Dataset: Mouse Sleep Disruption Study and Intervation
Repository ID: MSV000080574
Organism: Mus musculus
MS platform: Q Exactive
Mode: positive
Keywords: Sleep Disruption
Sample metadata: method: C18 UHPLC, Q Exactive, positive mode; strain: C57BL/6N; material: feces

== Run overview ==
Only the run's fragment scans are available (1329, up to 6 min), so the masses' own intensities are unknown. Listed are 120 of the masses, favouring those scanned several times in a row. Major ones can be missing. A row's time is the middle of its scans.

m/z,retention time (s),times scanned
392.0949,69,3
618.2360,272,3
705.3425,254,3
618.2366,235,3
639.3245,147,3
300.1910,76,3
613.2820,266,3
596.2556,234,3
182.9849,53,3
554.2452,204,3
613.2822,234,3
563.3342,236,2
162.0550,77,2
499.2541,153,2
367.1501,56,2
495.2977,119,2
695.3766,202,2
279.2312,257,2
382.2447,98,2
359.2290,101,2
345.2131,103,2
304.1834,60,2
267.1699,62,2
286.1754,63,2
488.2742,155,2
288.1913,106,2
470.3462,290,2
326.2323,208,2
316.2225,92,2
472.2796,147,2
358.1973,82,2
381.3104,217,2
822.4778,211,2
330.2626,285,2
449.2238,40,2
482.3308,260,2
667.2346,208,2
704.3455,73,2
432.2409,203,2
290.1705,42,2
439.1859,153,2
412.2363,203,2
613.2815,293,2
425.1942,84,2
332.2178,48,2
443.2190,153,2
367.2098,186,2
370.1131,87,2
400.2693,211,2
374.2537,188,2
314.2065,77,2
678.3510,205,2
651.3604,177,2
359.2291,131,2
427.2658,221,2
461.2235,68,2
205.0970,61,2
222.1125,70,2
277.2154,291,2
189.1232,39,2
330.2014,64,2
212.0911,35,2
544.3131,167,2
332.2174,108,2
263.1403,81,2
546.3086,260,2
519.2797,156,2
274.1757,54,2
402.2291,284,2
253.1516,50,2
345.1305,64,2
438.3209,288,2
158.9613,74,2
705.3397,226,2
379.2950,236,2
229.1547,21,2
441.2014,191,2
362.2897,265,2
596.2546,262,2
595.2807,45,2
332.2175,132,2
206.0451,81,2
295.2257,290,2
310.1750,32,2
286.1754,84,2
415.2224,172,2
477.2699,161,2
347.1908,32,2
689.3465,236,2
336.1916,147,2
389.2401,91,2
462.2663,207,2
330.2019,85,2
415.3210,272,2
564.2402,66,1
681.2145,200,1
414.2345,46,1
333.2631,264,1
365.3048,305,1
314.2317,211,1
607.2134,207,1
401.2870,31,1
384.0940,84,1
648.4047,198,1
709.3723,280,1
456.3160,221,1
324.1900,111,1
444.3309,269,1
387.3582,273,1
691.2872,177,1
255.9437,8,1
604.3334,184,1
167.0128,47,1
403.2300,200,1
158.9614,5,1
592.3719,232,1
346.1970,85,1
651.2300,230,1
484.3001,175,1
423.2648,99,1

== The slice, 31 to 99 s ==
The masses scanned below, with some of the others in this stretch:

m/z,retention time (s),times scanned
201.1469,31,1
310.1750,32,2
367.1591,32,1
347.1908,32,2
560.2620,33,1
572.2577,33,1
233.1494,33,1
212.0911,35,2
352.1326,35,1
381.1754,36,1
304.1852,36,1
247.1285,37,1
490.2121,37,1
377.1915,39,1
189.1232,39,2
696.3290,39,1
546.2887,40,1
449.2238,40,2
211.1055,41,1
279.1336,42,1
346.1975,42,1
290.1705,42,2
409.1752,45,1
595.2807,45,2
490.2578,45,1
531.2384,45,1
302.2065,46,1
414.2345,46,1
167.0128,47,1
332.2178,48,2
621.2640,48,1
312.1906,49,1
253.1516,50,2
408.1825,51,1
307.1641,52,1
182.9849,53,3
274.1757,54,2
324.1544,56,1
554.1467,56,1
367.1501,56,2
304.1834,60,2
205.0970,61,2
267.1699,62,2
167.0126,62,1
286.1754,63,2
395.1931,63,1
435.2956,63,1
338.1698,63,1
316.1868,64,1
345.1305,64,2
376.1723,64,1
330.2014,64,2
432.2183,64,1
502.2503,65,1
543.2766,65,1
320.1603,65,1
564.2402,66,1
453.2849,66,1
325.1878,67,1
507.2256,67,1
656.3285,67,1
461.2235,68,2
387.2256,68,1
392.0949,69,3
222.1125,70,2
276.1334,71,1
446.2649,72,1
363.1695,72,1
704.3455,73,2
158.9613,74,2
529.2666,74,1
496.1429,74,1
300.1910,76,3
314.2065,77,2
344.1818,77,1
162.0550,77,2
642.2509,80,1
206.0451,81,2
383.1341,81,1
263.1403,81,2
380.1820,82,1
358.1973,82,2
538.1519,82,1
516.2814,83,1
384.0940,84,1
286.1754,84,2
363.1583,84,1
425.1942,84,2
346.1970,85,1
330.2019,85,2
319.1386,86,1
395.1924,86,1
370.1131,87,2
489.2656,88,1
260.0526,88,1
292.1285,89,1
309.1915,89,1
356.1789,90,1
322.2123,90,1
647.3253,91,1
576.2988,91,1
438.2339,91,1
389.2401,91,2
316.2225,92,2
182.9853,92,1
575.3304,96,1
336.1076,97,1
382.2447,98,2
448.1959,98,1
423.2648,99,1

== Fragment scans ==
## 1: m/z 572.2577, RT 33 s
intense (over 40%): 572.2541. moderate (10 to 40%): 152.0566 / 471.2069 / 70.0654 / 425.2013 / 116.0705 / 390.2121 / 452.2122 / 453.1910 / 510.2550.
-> Low-mass fragments fit 116.0705 C5H10NO2+, 70.0654 C4H8N+. Formula: undetermined. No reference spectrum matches.

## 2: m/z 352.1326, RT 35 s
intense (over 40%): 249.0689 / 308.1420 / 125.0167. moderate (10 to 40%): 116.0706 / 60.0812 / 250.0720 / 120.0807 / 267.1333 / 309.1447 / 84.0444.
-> Tentative composition C16H22N3O4S+. (p = 0.59).
Peaks: 308.1420 C15H22N3O2S+ loss of CO2 | 267.1333 C13H19N2O4+ loss of C3H3NS | 249.0689 C12H13N2O2S+ loss of C4H9NO2 | 125.0167 C5H5N2S+ | 120.0807 C8H10N+ | 116.0706 C5H10NO2+ | 84.0444 C4H6NO+ | 60.0812 C3H10N+

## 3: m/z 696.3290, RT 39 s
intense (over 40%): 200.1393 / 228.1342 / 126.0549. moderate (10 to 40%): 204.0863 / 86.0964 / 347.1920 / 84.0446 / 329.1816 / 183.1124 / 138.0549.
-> Likely formula C28H49N5O15 ([M+H]+, ion C28H50N5O15+). (p = 0.79).
Peaks: 347.1920 C14H27N4O6+ | 228.1342 C10H18N3O3+ | 204.0863 C8H14NO5+ | 200.1393 C9H18N3O2+ | 183.1124 C9H15N2O2+ | 138.0549 C7H8NO2+ | 126.0549 C6H8NO2+ | 86.0964 C5H12N+ | 84.0446 C4H6NO+
Structure candidates for C28H49N5O15 [M+H]+, most likely first: CC(=O)NC1C(NC(=O)CC(N)C(=O)NC(CC(C)C)C(=O)NC(C(=O)O)C(C)OC2OC(C)C(O)C(O)C2O)OC(CO)C(O)C1O (in silico) 12% | something else 88%

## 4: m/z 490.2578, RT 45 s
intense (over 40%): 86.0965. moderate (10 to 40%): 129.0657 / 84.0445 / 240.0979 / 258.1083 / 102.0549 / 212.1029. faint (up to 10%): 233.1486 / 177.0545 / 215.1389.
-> Low-mass fragments fit 129.0657 C5H9N2O2+, 102.0549 C4H8NO2+, 86.0965 C5H12N+, 84.0445 C4H6NO+. Formula: undetermined. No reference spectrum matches.

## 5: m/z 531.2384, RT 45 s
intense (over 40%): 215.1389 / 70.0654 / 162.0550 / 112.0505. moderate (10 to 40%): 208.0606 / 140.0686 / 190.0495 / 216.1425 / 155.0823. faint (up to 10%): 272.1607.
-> Likely formula C21H34N6O10 ([M+H]+, ion C21H35N6O10+). (p = 0.83).
Peaks: 272.1607 C12H22N3O4+ | 215.1389 C10H19N2O3+ | 190.0495 C10H8NO3+ | 162.0550 C9H8NO2+ | 155.0823 C7H11N2O2+ | 140.0686 C5H8N4O+• | 112.0505 C4H6N3O+ | 70.0654 C4H8N+
Structure candidates for C21H34N6O10 [M+H]+, most likely first: CC(C)C(NC(=O)C1CCCN1C(=O)CNC(=O)CNC(=O)C(CC(=O)O)NC(=O)C(N)CO)C(=O)O (in silico) 13% | something else 87%

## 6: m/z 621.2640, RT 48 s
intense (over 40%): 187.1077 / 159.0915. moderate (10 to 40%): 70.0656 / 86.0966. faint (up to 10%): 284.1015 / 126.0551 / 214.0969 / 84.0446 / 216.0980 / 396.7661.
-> Low-mass fragments fit 159.0915 C10H11N2+, 86.0966 C5H12N+, 84.0446 C4H6NO+, 70.0656 C4H8N+. Formula: undetermined. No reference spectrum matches.

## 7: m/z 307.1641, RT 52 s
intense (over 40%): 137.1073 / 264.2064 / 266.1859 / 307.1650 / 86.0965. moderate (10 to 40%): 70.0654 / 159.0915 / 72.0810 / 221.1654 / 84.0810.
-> Tentative composition C14H24N2NaO4+. This ion alone may not settle the call. (p = 0.73).
Peaks: 307.1650 precursor | 221.1654 C13H21N2O+ loss of CH3NaO3 | 159.0915 C10H11N2+ | 137.1073 C8H13N2+ loss of C6H11NaO4 | 86.0965 C5H12N+ | 84.0810 C5H10N+ | 72.0810 C4H10N+ | 70.0654 C4H8N+

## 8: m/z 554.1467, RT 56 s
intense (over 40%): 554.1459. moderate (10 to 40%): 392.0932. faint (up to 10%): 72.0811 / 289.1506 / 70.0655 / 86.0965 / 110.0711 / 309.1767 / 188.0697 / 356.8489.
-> Tentative composition C22H29NNaO14+. This ion alone may not settle the call. (p = 0.65).
Peaks: 554.1459 precursor | 392.0932 C16H19NNaO9+ loss of C6H10O5 | 188.0697 C11H10NO2+ | 86.0965 C5H12N+ | 72.0811 C4H10N+ | 70.0655 C4H8N+

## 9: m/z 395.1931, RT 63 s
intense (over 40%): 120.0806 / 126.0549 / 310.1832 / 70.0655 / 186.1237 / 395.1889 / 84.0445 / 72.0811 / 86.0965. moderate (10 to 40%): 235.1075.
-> Tentative composition C18H27N4O6+. A better scan would help confirm this. (p = 0.69).
Peaks: 395.1889 precursor | 235.1075 C12H15N2O3+ loss of C6H12N2O3 | 186.1237 C8H16N3O2+ | 126.0549 C6H8NO2+ | 120.0806 C8H10N+ | 86.0965 C5H12N+ | 84.0445 C4H6NO+ | 72.0811 C4H10N+ | 70.0655 C4H8N+
Structure candidates for C18H26N4O6 [M+H]+, most likely first: Asn-Val-Tyr, CC(C)C(NC(=O)C(N)CC(N)=O)C(=O)NC(Cc1ccc(O)cc1)C(=O)O 33% | something else 67%

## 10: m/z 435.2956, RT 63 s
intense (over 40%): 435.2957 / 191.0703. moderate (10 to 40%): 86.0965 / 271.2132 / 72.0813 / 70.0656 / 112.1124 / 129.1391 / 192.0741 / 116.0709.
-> Low-mass fragments fit 129.1391 C7H17N2+, 116.0709 C5H10NO2+, 112.1124 C7H14N+, 86.0965 C5H12N+, 72.0813 C4H10N+, 70.0656 C4H8N+. Ranked ion formulas (unconfirmed): C23H39N4O4+, score 0.14. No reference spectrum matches.

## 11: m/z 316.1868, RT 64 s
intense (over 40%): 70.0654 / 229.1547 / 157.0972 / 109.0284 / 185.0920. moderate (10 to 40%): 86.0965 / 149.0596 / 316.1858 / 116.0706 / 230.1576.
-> Tentatively Ser-Pro-Ile, CCC(C)C(NC(=O)C1CCCN1C(=O)C(N)CO)C(=O)O or a related isomer (C14H25N3O5, [M+H]+). (p = 0.53).
Peaks: 316.1858 precursor | 229.1547 C11H21N2O3+ loss of C3H5NO2 | 185.0920 C8H13N2O3+ loss of C6H13NO2 | 157.0972 C7H13N2O2+ loss of C7H13NO3 | 149.0596 C9H9O2+ | 116.0706 C5H10NO2+ | 109.0284 C6H5O2+ | 86.0965 C5H12N+ | 70.0654 C4H8N+

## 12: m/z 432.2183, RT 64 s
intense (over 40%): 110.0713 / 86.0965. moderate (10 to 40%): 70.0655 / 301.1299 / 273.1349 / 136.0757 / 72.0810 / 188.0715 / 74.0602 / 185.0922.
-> Low-mass fragments fit 86.0965 C5H12N+, 74.0602 C3H8NO+, 72.0810 C4H10N+, 70.0655 C4H8N+. Formula: undetermined. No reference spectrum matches.

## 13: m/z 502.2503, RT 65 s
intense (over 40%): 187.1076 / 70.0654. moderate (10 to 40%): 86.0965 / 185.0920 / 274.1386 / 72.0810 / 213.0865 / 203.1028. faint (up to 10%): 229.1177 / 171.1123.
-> Tentative composition C21H36N5O9+. This ion alone may not settle the call. (p = 0.86).
Peaks: 274.1386 C11H20N3O5+ | 229.1177 C10H17N2O4+ | 213.0865 C9H13N2O4+ | 203.1028 C8H15N2O4+ | 187.1076 C8H15N2O3+ | 185.0920 C8H13N2O3+ | 171.1123 C8H15N2O2+ | 86.0965 C5H12N+ | 72.0810 C4H10N+ | 70.0654 C4H8N+

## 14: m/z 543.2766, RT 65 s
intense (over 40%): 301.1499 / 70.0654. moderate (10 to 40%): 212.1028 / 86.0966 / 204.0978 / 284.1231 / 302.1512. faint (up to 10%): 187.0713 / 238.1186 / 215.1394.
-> Likely formula C23H38N6O9 ([M+H]+, ion C23H39N6O9+). (p = 0.89).
Peaks: 284.1231 C12H18N3O5+ | 238.1186 C11H16N3O3+ | 215.1394 C10H19N2O3+ | 212.1028 C9H14N3O3+ | 204.0978 C7H14N3O4+ | 86.0966 C5H12N+ | 70.0654 C4H8N+

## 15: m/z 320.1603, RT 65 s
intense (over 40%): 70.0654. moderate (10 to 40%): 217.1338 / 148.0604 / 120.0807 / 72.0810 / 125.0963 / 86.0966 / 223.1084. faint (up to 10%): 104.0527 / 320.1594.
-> Likely Pro-Phe-Gly, O=C(O)CNC(=O)C(Cc1ccccc1)NC(=O)C1CCCN1 or a close isomer (C16H21N3O4, [M+H]+). (p = 0.73). Likely class: Polypeptides.
Peaks: 320.1594 precursor | 223.1084 C11H15N2O3+ loss of C5H7NO | 217.1338 C13H17N2O+ loss of C3H5NO3 | 148.0604 C5H10NO4+ loss of C11H12N2 | 125.0963 C8H13O+ loss of C8H9N3O3 | 120.0807 C8H10N+ | 86.0966 C5H12N+ | 72.0810 C4H10N+ | 70.0654 C4H8N+

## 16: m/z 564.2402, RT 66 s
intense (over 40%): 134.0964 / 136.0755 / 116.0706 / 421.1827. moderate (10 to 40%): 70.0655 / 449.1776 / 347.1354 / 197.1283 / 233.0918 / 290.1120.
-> Low-mass fragments fit 134.0964 C9H12N+, 116.0706 C5H10NO2+, 70.0655 C4H8N+. Formula: undetermined. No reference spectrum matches.

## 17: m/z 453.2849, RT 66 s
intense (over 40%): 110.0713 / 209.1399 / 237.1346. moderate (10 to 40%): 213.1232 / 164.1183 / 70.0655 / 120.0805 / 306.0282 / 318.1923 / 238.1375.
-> Likely formula C21H36N6O5 ([M+H]+, ion C21H37N6O5+). (p = 0.89).
Peaks: 318.1923 C16H24N5O2+ loss of C5H13NO3 | 237.1346 C11H17N4O2+ | 213.1232 C10H17N2O3+ | 209.1399 C10H17N4O+ | 164.1183 C9H14N3+ | 120.0805 C8H10N+ | 110.0713 C5H8N3+ | 70.0655 C4H8N+
Structure candidates for C21H36N6O5 [M+H]+, most likely first: CC(C)C(NC(=O)C(NC(=O)C(NC(=O)C(N)Cc1cnc[nH]1)C(C)C)C(C)C)C(=O)O (in silico) 16% | something else 84%

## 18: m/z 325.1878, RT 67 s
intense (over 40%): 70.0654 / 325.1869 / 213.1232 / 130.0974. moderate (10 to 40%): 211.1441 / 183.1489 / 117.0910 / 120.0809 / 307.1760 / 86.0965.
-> Ranked ion formulas (unconfirmed): C15H25N4O4+, score 0.70. If right, neutral C15H24N4O4, [M+H]+. Assuming C15H25N4O4+: fragment formulas: 307.1760 C15H23N4O3+, 213.1232 C10H17N2O3+, 211.1441 C11H19N2O2+, 183.1489 C10H19N2O+, 130.0974 C5H12N3O+, 120.0809 C8H10N+, 117.0910 C6H13O2+, 86.0965 C5H12N+, 70.0654 C4H8N+. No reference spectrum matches.

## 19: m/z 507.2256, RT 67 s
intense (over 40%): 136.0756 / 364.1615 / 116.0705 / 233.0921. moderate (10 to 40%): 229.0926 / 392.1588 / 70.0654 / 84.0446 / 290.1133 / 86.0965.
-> Low-mass fragments fit 116.0705 C5H10NO2+, 86.0965 C5H12N+, 84.0446 C4H6NO+, 70.0654 C4H8N+. Formula: undetermined. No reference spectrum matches.

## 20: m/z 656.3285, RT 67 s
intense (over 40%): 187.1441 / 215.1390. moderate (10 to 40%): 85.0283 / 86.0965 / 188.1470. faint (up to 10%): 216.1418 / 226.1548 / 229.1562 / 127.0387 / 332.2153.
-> Low-mass fragments fit 86.0965 C5H12N+, 85.0283 C4H5O2+. Formula: undetermined. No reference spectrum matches.

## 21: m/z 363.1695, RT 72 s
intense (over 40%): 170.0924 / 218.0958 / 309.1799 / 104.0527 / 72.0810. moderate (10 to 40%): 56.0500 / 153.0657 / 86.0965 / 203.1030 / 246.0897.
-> Likely formula C14H26N4O5S ([M+H]+, ion C14H27N4O5S+). (p = 0.74).
Peaks: 246.0897 C9H16N3O3S+ loss of C5H11NO2 | 218.0958 C8H16N3O2S+ loss of C6H11NO3 | 203.1030 C8H15N2O4+ loss of C6H12N2OS | 170.0924 C7H12N3O2+ loss of C7H15NO3S | 153.0657 C7H9N2O2+ | 104.0527 C4H10NS+ | 86.0965 C5H12N+ | 72.0810 C4H10N+ | 56.0500 C3H6N+
Structure candidates for C14H26N4O5S [M+H]+, most likely first: Asn-Met-Val, CSCCC(NC(=O)C(N)CC(N)=O)C(=O)NC(C(=O)O)C(C)C 14% | Met-Asn-Val, CSCCC(N)C(=O)NC(CC(N)=O)C(=O)NC(C(=O)O)C(C)C 10% | CSCCC(N)C(=O)NC(CC(=O)O)C(=O)NC(C(N)=O)C(C)C 7% | CSCCC(NC(=O)CNC(=O)CN)C(=O)NC(C(=O)O)C(C)C (in silico) 3% | CSCCC(NC(=O)C(C)NC(N)=O)C(=O)NC(C(=O)O)C(C)C (in silico) 3% | something else 63%

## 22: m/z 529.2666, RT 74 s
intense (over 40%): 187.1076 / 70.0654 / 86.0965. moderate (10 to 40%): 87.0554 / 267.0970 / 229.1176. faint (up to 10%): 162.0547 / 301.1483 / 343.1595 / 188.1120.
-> Low-mass fragments fit 87.0554 C3H7N2O+, 86.0965 C5H12N+, 70.0654 C4H8N+. Formula: undetermined. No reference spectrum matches.

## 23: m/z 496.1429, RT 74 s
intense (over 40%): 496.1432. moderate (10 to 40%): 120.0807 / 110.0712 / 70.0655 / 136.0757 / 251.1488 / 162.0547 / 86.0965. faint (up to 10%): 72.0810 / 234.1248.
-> Tentative composition C22H26NO12+. This ion alone may not settle the call. (p = 0.84).
Peaks: 496.1432 precursor | 234.1248 C14H18O3+• | 162.0547 C9H8NO2+ | 136.0757 C8H10NO+ | 120.0807 C8H10N+ | 86.0965 C5H12N+ | 72.0810 C4H10N+ | 70.0655 C4H8N+

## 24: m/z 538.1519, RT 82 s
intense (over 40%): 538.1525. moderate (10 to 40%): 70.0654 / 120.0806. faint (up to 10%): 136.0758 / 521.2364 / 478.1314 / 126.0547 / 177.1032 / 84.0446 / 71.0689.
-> Neutral losses: C2H4O2 to 478.1314. Low-mass fragments fit 120.0806 C8H10N+, 84.0446 C4H6NO+, 70.0654 C4H8N+. Formula: undetermined. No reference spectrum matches.

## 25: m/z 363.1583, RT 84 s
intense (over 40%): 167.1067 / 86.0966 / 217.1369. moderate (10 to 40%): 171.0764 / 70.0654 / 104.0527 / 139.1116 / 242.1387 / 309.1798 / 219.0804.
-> Low-mass fragments fit 86.0966 C5H12N+, 70.0654 C4H8N+. Ranked ion formulas (unconfirmed): C15H27N2O6S+, score 0.16. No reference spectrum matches.

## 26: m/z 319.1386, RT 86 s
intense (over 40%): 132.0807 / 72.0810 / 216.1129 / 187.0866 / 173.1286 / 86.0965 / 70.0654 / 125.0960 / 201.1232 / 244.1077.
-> Tentatively NCC(=O)NC(Cc1c[nH]c2ccccc12)C(=O)NCC(=O)O or a related isomer (C15H18N4O4, [M+H]+). (p = 0.53).
Peaks: 244.1077 C13H14N3O2+ loss of C2H5NO2 | 216.1129 C12H14N3O+ loss of C3H5NO3 | 187.0866 C11H11N2O+ loss of C4H8N2O3 | 132.0807 C9H10N+ loss of C6H9N3O4 | 125.0960 C8H13O+ loss of C7H6N4O3 | 86.0965 C5H12N+ | 72.0810 C4H10N+ | 70.0654 C4H8N+

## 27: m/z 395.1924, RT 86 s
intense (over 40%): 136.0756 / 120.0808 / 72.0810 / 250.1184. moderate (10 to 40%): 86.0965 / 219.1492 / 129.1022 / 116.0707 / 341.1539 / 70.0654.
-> Tentatively Asn-Tyr-Val, CC(C)C(NC(=O)C(Cc1ccc(O)cc1)NC(=O)C(N)CC(N)=O)C(=O)O or a related isomer (C18H26N4O6, [M+H]+). (p = 0.51).
Peaks: 250.1184 C12H16N3O3+ loss of C6H11NO3 | 219.1492 C13H19N2O+ loss of C5H8N2O5 | 136.0756 C8H10NO+ | 129.1022 C6H13N2O+ | 120.0808 C8H10N+ | 116.0707 C5H10NO2+ | 86.0965 C5H12N+ | 72.0810 C4H10N+ | 70.0654 C4H8N+

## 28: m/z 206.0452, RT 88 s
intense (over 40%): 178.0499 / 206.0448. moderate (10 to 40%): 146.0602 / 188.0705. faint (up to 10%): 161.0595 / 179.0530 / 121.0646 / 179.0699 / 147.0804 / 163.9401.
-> [M+H]+ of C10H7NO4; best candidate, uncertain: xanthurenic acid, O=C(O)c1cc(O)c2cccc(O)c2n1. (p = 0.66). Likely class: Quinolines and derivatives.
Peaks: 206.0448 precursor | 178.0499 C9H8NO3+ loss of CO
Structure candidates for C10H7NO4 [M+H]+, most likely first: xanthurenic acid, O=C(O)c1cc(O)c2cccc(O)c2n1 66% | something else 34%

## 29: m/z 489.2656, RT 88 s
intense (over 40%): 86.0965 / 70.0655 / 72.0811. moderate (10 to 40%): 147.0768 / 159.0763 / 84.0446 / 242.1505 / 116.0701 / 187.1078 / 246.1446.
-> Low-mass fragments fit 116.0701 C5H10NO2+, 86.0965 C5H12N+, 84.0446 C4H6NO+, 72.0811 C4H10N+, 70.0655 C4H8N+. Formula: undetermined. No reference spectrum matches.

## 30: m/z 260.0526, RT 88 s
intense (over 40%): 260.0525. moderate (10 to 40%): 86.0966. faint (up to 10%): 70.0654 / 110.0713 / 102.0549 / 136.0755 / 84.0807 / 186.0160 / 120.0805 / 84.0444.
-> The ion is C11H11NNaO5+. This ion alone may not settle the call.

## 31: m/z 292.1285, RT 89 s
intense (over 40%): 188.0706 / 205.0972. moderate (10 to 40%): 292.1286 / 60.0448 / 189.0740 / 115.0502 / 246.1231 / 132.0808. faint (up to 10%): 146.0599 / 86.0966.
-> Likely NC(CO)C(=O)NC(Cc1c[nH]c2ccccc12)C(=O)O or a close isomer (C14H17N3O4, [M+H]+). (p = 0.73).
Peaks: 292.1286 precursor | 246.1231 C13H16N3O2+ loss of CH2O2 | 205.0972 C11H13N2O2+ loss of C3H5NO2 | 188.0706 C11H10NO2+ loss of C3H8N2O2 | 146.0599 C9H8NO+ loss of C5H10N2O3 | 132.0808 C9H10N+ loss of C5H8N2O4 | 115.0502 C4H7N2O2+ loss of C10H11NO2 | 86.0966 C5H12N+ | 60.0448 C2H6NO+

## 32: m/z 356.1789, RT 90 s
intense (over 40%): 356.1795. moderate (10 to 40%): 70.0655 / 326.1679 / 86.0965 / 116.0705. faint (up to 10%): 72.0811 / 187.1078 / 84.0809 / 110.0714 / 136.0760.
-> Neutral losses: CH2O to 326.1679. Low-mass fragments fit 136.0760 C8H10NO+, 116.0705 C5H10NO2+, 86.0965 C5H12N+, 84.0809 C5H10N+, 72.0811 C4H10N+, 70.0655 C4H8N+. Ranked ion formulas (unconfirmed): C14H27N3NaO6+, score 0.13. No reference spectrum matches.

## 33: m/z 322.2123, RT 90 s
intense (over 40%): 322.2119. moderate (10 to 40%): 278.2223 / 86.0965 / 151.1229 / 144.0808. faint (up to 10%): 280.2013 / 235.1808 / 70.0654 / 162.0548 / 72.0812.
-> Likely formula C17H27N3O3 ([M+H]+, ion C17H28N3O3+). A better scan would help confirm this. (p = 0.70).
Peaks: 322.2119 precursor | 280.2013 C15H26N3O2+ loss of C2H2O | 278.2223 C16H28N3O+ loss of CO2 | 235.1808 C14H23N2O+ loss of C3H5NO2 | 162.0548 C9H8NO2+ loss of C8H20N2O | 151.1229 C9H15N2+ loss of C8H13NO3 | 144.0808 C10H10N+ loss of C7H18N2O3 | 86.0965 C5H12N+ | 72.0812 C4H10N+ | 70.0654 C4H8N+

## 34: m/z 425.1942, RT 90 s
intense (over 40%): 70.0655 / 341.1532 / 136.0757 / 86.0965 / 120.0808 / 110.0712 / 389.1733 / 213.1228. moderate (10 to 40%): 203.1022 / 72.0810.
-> Neutral losses: 2 H2O to 389.1733. Low-mass fragments fit 120.0808 C8H10N+, 86.0965 C5H12N+, 72.0810 C4H10N+, 70.0655 C4H8N+. Formula: undetermined. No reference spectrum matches.

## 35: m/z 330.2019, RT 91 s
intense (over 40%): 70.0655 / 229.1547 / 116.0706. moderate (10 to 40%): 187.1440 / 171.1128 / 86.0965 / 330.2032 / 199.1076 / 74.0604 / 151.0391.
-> Likely formula C15H27N3O5 ([M+H]+, ion C15H28N3O5+). (p = 0.98). Likely class: Carboxylic acids and derivatives.
Peaks: 330.2032 precursor | 229.1547 C11H21N2O3+ loss of C4H7NO2 | 199.1076 C9H15N2O3+ loss of C6H13NO2 | 187.1440 C9H19N2O2+ loss of C6H9NO3 | 171.1128 C8H15N2O2+ loss of C7H13NO3 | 151.0391 C8H7O3+ | 116.0706 C5H10NO2+ | 86.0965 C5H12N+ | 74.0604 C3H8NO+ | 70.0655 C4H8N+
Structure candidates for C15H27N3O5 [M+H]+, most likely first: Thr-Ile-Pro, CCC(C)C(NC(=O)C(N)C(C)O)C(=O)N1CCCC1C(=O)O 18% | Thr-Pro-Ile, CCC(C)C(NC(=O)C1CCCN1C(=O)C(N)C(C)O)C(=O)O 4% | something else 78%

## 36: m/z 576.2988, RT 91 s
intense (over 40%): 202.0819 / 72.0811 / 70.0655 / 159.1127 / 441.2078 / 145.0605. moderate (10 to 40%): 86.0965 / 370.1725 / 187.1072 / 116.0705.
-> Low-mass fragments fit 145.0605 C5H9N2O3+, 116.0705 C5H10NO2+, 86.0965 C5H12N+, 72.0811 C4H10N+, 70.0655 C4H8N+. Formula: undetermined. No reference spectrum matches.

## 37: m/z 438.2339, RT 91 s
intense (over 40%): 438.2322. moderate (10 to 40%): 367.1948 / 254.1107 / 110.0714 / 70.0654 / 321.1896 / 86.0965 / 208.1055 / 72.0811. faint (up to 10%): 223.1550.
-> Tentative composition C18H33N5NaO6+. A better scan would help confirm this. (p = 0.73).
Peaks: 438.2322 precursor | 367.1948 C15H28N4NaO5+ loss of C3H5NO | 321.1896 C14H26N4NaO3+ loss of C4H7NO3 | 208.1055 C8H15N3NaO2+ | 110.0714 C5H8N3+ | 86.0965 C5H12N+ | 72.0811 C4H10N+ | 70.0654 C4H8N+

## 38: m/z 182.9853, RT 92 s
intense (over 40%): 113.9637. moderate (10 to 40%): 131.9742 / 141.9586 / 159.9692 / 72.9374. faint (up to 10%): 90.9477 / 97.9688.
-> Likely inorganic or metal-containing ion. (p = 0.80)

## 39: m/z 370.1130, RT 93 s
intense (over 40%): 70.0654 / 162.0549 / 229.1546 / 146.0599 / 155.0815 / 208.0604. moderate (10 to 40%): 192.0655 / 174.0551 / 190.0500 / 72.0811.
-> Tentative composition C16H20NO9+. (p = 0.55).
Peaks: 208.0604 C10H10NO4+ loss of C6H10O5 | 192.0655 C10H10NO3+ loss of C6H10O6 | 190.0500 C10H8NO3+ loss of C6H12O6 | 174.0551 C10H8NO2+ loss of C6H12O7 | 162.0549 C9H8NO2+ | 146.0599 C9H8NO+ | 72.0811 C4H10N+ | 70.0654 C4H8N+

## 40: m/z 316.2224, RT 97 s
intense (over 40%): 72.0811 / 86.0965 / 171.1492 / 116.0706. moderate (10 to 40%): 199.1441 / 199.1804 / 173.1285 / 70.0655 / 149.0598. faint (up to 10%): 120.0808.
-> Tentatively CC(C)C(N)C(=O)NC(C(=O)NC(C(=O)O)C(C)C)C(C)C or a related isomer (C15H29N3O4, [M+H]+). (p = 0.69). Likely class: Polypeptides.
Peaks: 199.1804 C11H23N2O+ loss of C4H7NO3 | 199.1441 C10H19N2O2+ loss of C5H11NO2 | 173.1285 C8H17N2O2+ loss of C7H13NO2 | 171.1492 C9H19N2O+ loss of C6H11NO3 | 149.0598 C9H9O2+ | 120.0808 C8H10N+ | 116.0706 C5H10NO2+ | 86.0965 C5H12N+ | 72.0811 C4H10N+ | 70.0655 C4H8N+

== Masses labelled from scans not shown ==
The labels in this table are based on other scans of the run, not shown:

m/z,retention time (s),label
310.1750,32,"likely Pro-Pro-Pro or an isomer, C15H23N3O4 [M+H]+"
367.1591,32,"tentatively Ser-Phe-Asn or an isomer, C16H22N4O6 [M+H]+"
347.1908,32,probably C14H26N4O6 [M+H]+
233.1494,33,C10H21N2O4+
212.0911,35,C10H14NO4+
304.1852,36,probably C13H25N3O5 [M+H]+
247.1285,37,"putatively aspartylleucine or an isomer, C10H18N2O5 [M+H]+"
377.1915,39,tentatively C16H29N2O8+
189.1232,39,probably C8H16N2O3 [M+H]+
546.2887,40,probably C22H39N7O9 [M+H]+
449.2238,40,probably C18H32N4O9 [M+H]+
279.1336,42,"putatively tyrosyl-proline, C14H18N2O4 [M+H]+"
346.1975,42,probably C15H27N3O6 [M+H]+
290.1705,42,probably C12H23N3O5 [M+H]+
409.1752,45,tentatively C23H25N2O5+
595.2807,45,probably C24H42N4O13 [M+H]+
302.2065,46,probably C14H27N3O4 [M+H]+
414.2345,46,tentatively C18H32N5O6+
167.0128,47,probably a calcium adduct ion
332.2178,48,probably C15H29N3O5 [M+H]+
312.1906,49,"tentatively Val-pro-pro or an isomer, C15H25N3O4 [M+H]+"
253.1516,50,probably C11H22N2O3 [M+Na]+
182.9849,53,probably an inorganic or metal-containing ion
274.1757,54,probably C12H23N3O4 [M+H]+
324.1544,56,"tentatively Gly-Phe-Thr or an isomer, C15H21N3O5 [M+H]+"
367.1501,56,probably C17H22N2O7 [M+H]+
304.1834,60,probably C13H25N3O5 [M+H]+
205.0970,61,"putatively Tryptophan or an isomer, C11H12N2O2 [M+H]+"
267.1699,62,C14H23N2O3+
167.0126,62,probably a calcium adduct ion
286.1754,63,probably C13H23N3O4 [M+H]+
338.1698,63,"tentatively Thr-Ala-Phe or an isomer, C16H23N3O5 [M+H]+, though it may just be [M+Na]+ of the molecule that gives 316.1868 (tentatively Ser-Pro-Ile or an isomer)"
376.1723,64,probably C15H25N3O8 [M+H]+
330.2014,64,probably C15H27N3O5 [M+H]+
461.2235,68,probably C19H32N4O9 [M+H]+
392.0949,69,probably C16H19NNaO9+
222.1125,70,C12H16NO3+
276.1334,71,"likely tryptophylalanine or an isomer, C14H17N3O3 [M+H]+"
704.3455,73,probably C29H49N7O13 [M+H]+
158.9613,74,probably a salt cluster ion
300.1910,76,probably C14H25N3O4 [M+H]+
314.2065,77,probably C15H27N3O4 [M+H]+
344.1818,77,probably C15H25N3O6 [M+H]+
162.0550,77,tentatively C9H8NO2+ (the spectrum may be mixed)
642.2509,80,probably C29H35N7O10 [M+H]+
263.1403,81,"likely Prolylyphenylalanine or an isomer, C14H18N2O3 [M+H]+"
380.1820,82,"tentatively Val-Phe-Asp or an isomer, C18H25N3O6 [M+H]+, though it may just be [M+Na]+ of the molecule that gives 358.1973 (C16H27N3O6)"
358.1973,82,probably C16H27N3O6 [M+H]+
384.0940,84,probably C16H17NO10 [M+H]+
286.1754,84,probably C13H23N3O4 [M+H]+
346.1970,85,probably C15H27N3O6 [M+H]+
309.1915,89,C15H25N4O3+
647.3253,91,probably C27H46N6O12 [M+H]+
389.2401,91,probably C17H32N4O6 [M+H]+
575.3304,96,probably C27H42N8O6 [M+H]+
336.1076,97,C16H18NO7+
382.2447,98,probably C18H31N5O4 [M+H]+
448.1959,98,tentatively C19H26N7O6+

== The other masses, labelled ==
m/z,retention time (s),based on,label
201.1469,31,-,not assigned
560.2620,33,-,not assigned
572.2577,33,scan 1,not assigned
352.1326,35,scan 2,tentatively C16H22N3O4S+
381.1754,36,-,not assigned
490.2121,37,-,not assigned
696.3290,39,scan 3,probably C28H49N5O15 [M+H]+
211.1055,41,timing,probably [M+Na]+ of the molecule that gives 189.1232 (C8H16N2O3)
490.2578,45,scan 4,not assigned
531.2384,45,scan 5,probably C21H34N6O10 [M+H]+
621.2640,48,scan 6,not assigned
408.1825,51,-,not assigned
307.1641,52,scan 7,tentatively C14H24N2NaO4+
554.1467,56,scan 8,tentatively C22H29NNaO14+
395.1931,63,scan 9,tentatively C18H27N4O6+
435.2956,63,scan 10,not assigned
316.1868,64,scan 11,"tentatively Ser-Pro-Ile or an isomer, C14H25N3O5 [M+H]+"
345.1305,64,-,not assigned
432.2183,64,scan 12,not assigned
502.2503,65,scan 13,tentatively C21H36N5O9+
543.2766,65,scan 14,probably C23H38N6O9 [M+H]+
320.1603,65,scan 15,"likely Pro-Phe-Gly or an isomer, C16H21N3O4 [M+H]+"
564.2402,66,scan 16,not assigned
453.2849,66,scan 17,probably C21H36N6O5 [M+H]+
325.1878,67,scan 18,not assigned
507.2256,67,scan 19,not assigned
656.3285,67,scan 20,not assigned
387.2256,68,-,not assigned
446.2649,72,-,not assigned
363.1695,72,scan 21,probably C14H26N4O5S [M+H]+
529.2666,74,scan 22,not assigned
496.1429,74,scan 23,tentatively C22H26NO12+
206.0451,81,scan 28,"tentatively xanthurenic acid, C10H7NO4 [M+H]+"
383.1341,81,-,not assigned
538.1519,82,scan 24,not assigned
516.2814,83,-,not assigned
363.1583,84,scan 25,not assigned
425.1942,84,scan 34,not assigned
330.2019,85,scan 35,probably C15H27N3O5 [M+H]+
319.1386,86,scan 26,"tentatively NCC(=O)NC(Cc1c[nH]c2ccccc12)C(=O)NCC(=O)O or an isomer, C15H18N4O4 [M+H]+"
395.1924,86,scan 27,"tentatively Asn-Tyr-Val or an isomer, C18H26N4O6 [M+H]+"
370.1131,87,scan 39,tentatively C16H20NO9+
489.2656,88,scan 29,not assigned
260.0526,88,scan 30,probably C11H11NNaO5+
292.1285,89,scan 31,"likely NC(CO)C(=O)NC(Cc1c[nH]c2ccccc12)C(=O)O or an isomer, C14H17N3O4 [M+H]+"
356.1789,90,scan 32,not assigned
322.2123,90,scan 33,probably C17H27N3O3 [M+H]+
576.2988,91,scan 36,not assigned
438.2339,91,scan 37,tentatively C18H33N5NaO6+
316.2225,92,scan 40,"tentatively CC(C)C(N)C(=O)NC(C(=O)NC(C(=O)O)C(C)C)C(C)C or an isomer, C15H29N3O4 [M+H]+"
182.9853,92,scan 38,probably an inorganic or metal-containing ion
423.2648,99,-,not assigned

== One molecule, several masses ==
- At 39 s, 2 masses probably come from one molecule, C8H16N2O3: 189.1232 [M+H]+ and 211.1055 [M+Na]+.